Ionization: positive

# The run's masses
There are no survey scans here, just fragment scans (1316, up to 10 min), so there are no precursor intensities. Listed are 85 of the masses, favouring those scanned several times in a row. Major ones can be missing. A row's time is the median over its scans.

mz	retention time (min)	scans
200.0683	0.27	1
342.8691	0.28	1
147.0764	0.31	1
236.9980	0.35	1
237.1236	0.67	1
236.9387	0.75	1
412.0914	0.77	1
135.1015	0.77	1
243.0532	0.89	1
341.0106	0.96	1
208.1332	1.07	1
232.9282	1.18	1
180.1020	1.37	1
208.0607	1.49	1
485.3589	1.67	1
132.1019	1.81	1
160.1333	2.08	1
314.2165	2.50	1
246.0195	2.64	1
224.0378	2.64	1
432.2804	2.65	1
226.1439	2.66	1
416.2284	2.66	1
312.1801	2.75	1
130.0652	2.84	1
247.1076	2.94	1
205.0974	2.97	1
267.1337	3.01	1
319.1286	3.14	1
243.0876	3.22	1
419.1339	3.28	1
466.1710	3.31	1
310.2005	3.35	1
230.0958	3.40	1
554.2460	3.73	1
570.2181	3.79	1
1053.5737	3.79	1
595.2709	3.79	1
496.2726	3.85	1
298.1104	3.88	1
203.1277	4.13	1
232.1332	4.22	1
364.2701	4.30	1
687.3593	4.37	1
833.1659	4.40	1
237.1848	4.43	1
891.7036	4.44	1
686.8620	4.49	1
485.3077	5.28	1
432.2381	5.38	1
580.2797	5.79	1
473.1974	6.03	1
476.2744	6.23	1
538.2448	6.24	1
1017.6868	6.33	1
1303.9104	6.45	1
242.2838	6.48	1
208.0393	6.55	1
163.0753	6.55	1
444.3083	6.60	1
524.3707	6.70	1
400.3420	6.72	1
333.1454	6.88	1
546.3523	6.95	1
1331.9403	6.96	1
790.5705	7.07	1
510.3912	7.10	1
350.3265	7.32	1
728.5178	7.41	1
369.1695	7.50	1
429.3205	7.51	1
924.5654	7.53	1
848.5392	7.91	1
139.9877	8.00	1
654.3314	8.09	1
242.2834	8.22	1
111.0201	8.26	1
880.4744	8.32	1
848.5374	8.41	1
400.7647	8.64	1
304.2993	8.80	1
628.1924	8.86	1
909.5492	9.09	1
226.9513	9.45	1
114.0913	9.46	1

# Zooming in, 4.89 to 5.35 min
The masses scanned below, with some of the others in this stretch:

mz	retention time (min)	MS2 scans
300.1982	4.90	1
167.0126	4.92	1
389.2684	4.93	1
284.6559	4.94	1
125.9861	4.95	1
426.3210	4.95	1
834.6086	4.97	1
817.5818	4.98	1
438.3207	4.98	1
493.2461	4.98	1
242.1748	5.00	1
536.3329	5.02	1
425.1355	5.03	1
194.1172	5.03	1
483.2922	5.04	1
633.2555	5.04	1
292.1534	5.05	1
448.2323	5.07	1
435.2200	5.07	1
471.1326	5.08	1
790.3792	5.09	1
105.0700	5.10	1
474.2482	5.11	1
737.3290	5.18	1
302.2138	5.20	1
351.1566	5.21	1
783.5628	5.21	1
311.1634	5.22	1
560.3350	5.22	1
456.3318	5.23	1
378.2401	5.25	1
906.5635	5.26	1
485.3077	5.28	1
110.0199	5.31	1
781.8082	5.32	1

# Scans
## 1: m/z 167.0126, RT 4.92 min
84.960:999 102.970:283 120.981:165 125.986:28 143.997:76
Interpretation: Likely inorganic or metal-containing ion. (p = 0.80)

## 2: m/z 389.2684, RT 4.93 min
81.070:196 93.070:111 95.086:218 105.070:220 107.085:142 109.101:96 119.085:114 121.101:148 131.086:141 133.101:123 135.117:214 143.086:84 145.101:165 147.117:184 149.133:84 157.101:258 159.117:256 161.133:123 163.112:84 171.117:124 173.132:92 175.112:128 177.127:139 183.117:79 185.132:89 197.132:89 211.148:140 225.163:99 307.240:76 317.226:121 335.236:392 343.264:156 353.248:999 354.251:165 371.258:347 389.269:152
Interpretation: The ion is C24H37O4+. (p = 1.00).
Assigned peaks:
- 81.070 C6H9+
- 93.070 C7H9+
- 95.086 C7H11+
- 105.070 C8H9+
- 107.085 C8H11+
- 109.101 C8H13+
- 119.085 C9H11+
- 121.101 C9H13+
- 131.086 C10H11+
- 133.101 C10H13+
- 135.117 C10H15+
- 143.086 C11H11+
- 145.101 C11H13+
- 147.117 C11H15+
- 149.133 C11H17+
- 157.101 C12H13+
- 159.117 C12H15+
- 161.133 C12H17+
- 163.112 C11H15O+
- 171.117 C13H15+
- 173.132 C13H17+
- 175.112 C12H15O+
- 177.127 C12H17O+
- 183.117 C14H15+
- 185.132 C14H17+
- 197.132 C15H17+
- 211.148 C16H19+
- 225.163 C17H21+
- 317.226 C24H29+
- 335.236 C24H31O+ loss of 3 H2O
- 343.264 C23H35O2+ loss of CH2O2
- 353.248 C24H33O2+ loss of 2 H2O
- 371.258 C24H35O3+ loss of H2O
- 389.269 C24H37O4+ precursor

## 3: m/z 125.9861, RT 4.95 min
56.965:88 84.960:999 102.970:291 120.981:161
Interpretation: Probably not a sample metabolite as such: calcium adduct ion, CaC3H4NO2+. (p = 0.65)

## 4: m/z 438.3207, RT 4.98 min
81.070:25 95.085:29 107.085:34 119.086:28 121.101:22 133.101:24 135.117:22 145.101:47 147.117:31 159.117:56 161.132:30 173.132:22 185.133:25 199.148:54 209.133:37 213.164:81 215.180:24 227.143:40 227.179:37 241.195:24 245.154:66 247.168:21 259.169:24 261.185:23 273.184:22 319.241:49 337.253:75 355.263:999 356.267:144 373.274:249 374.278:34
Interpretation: Best ion formula, uncertain: C25H44NO5+. (p = 0.59).
Assigned peaks:
- 145.101 C11H13+
- 159.117 C12H15+
- 199.148 C15H19+
- 213.164 C16H21+
- 227.143 C16H19O+
- 319.241 C24H31+
- 337.253 C24H33O+
- 355.263 C24H35O2+
- 373.274 C24H37O3+

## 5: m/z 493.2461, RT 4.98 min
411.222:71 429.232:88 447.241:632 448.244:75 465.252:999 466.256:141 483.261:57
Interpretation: Ranked ion formulas (unconfirmed): C26H38ClN2O5+ 0.21. Neutral losses: CO to 465.252, CH2O2 to 447.241.

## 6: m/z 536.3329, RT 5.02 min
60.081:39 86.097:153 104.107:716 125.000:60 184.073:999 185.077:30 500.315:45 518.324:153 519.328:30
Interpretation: A weak lead: LPC 18:2;O, C26H50NO8P, [M+H]+. (p = 0.95).
Assigned peaks:
- 86.097 C5H12N+
- 104.107 C5H14NO+
- 125.000 C2H6O4P+
- 184.073 C5H15NO4P+
- 500.315 C26H47NO6P+ loss of 2 H2O
- 518.324 C26H49NO7P+ loss of H2O

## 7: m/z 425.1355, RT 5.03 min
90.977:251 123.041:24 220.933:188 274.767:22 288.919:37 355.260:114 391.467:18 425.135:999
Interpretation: Best ion formula, uncertain: C22H26KO6+. Another ion of the same compound would help confirm this.

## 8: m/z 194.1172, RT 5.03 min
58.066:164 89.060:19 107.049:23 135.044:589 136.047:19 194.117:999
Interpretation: Tentatively (4-carboxyphenyl)methyl-trimethylazanium, C[N+](C)(C)Cc1ccc(C(=O)O)cc1 (C11H16NO2, [M]+). (p = 0.58).
Chance of each structure for C11H16NO2 [M]+:
- (4-carboxyphenyl)methyl-trimethylazanium, C[N+](C)(C)Cc1ccc(C(=O)O)cc1, p=0.58
- (3-carboxyphenyl)methyl-trimethylazanium, C[N+](C)(C)Cc1cccc(C(=O)O)c1, p=0.06
- other, p=0.36
Assigned peaks:
- 58.066 C3H8N+
- 135.044 C8H7O2+ loss of C3H9N
- 194.117 C11H16NO2+ precursor

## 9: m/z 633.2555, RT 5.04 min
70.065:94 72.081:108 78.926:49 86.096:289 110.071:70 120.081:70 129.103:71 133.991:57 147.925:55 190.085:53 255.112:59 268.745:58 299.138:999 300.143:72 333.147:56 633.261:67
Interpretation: Small ions: 129.103 C6H13N2O+, 120.081 C8H10N+, 110.071 C5H8N3+, 86.096 C5H12N+, 72.081 C4H10N+, 70.065 C4H8N+. Often a marker: 86.096 (leucine or isoleucine immonium); isomers are possible.

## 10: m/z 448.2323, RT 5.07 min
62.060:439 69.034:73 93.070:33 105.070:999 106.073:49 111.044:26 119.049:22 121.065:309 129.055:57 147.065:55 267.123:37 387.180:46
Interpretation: Ranked ion formulas (unconfirmed): C24H34NO7+ 0.85. Assuming C24H34NO7+: assigned ions: 387.180 C22H27O6+, 147.065 C6H11O4+, 129.055 C6H9O3+, 121.065 C8H9O+, 105.070 C8H9+, 69.034 C4H5O+.

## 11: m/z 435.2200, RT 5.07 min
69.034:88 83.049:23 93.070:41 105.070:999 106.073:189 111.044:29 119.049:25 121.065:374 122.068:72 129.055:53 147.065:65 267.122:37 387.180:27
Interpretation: Small ions: 129.055 C6H9O3+, 121.065 C8H9O+, 105.070 C8H9+, 69.034 C4H5O+.

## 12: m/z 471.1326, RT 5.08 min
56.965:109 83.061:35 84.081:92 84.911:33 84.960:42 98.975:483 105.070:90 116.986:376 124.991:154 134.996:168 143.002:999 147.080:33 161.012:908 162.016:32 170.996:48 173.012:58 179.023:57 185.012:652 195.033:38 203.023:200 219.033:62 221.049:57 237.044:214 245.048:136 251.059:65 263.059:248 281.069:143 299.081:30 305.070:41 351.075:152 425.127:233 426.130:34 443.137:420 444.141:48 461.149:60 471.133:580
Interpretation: Ranked ion formulas (unconfirmed): C22H23N4O6S+ 0.19. Neutral losses: CO to 443.137, CH2O2 to 425.127. Small ions: 105.070 C8H9+, 84.081 C5H10N+.

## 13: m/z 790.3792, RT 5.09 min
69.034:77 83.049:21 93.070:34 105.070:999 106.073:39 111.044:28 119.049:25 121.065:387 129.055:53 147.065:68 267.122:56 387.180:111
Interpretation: C44H56NO12+; most likely C22H26O6 as [2M+NH4]+. No structure assigned. Another ion of the same compound would help confirm this. (p = 0.80).
Assigned peaks:
- 69.034 C4H5O+
- 105.070 C8H9+
- 121.065 C8H9O+
- 129.055 C6H9O3+
- 147.065 C6H11O4+
- 267.122 C14H19O5+
- 387.180 C22H27O6+

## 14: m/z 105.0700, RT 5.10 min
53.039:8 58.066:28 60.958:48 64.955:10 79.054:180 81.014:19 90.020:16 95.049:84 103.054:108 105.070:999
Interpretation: The ion is C8H9+. A better scan would help confirm this.

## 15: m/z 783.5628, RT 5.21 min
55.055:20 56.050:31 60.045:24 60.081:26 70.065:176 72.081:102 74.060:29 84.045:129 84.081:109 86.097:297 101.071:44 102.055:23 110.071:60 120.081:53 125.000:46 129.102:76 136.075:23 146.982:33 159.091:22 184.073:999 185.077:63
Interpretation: Small ions: 129.102 C6H13N2O+, 120.081 C8H10N+, 110.071 C5H8N3+, 86.097 C5H12N+, 84.081 C5H10N+, 84.045 C4H6NO+, 72.081 C4H10N+, 70.065 C4H8N+. Often a marker: 70.065 (proline immonium); isomers are possible.

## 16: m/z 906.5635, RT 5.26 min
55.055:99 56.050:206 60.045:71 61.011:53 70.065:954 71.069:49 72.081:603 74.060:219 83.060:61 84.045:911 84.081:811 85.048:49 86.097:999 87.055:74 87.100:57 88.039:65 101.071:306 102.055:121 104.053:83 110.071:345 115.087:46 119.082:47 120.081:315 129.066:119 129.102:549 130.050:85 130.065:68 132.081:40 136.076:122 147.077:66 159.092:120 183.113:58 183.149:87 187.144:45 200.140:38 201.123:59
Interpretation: Small ions: 159.092 C10H11N2+, 147.077 C5H11N2O3+, 136.076 C8H10NO+, 130.065 C9H8N+, 130.050 C5H8NO3+, 129.102 C6H13N2O+, 129.066 C5H9N2O2+, 120.081 C8H10N+, 110.071 C5H8N3+, 102.055 C4H8NO2+, 101.071 C4H9N2O+, 88.039 C3H6NO2+, 87.055 C3H7N2O+, 86.097 C5H12N+, 84.081 C5H10N+, 84.045 C4H6NO+, 83.060 C4H7N2+, 74.060 C3H8NO+, 72.081 C4H10N+, 70.065 C4H8N+, 60.045 C2H6NO+, 56.050 C3H6N+, 55.055 C4H7+. Often a marker: 120.081 (phenylalanine immonium), 110.071 (histidine immonium), 86.097 (leucine or isoleucine immonium); isomers are possible.

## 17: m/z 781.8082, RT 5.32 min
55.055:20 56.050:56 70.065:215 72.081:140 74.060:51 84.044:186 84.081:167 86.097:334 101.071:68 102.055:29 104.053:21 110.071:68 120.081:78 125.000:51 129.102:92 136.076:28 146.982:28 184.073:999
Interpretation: Small ions: 129.102 C6H13N2O+, 120.081 C8H10N+, 110.071 C5H8N3+, 101.071 C4H9N2O+, 86.097 C5H12N+, 84.081 C5H10N+, 84.044 C4H6NO+, 74.060 C3H8NO+, 72.081 C4H10N+, 70.065 C4H8N+, 56.050 C3H6N+. Often a marker: 84.081 (lysine or pipecolate immonium), 84.044 (glutamate or glutamine fragment), 70.065 (proline immonium); isomers are possible.

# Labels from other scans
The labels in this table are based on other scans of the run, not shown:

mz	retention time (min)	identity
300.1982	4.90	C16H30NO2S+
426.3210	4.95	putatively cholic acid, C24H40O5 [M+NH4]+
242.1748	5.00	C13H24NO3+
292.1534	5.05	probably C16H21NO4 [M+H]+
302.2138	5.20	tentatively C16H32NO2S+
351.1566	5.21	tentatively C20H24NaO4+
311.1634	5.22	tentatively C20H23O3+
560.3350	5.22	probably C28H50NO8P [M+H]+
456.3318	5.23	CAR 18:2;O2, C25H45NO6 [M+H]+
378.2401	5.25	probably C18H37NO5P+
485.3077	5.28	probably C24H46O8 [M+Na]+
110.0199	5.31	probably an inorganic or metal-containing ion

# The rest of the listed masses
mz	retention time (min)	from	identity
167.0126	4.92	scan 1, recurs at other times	probably an inorganic or metal-containing ion (perhaps background, or a peak's tail)
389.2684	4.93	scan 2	C24H37O4+
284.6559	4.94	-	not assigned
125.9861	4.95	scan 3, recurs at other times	probably a calcium adduct ion (perhaps background, or a peak's tail)
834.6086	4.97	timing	probably [2M+NH4]+ of the molecule that gives 426.3210 (putatively cholic acid)
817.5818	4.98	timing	probably [2M+H]+ of the molecule that gives 426.3210 (putatively cholic acid)
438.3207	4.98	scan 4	tentatively C25H44NO5+
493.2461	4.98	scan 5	not assigned
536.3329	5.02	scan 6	tentatively LPC 18:2;O, C26H50NO8P [M+H]+
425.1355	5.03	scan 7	tentatively C22H26KO6+
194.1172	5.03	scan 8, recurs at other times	tentatively (4-carboxyphenyl)methyl-trimethylazanium, C11H16NO2 [M]+, usually a lab contaminant (perhaps background, or a peak's tail)
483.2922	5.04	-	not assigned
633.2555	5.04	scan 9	not assigned
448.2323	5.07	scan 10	not assigned
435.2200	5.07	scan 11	not assigned
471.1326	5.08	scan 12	not assigned
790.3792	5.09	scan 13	probably C22H26O6 [2M+NH4]+
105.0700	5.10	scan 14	probably C8H9+
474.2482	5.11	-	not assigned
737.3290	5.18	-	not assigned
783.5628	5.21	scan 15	not assigned
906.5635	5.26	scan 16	not assigned
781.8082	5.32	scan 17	not assigned

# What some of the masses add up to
- At 4.95 min, 3 masses probably come from one molecule, putatively cholic acid (C24H40O5): 426.3210 [M+NH4]+, 817.5818 [2M+H]+ and 834.6086 [2M+NH4]+.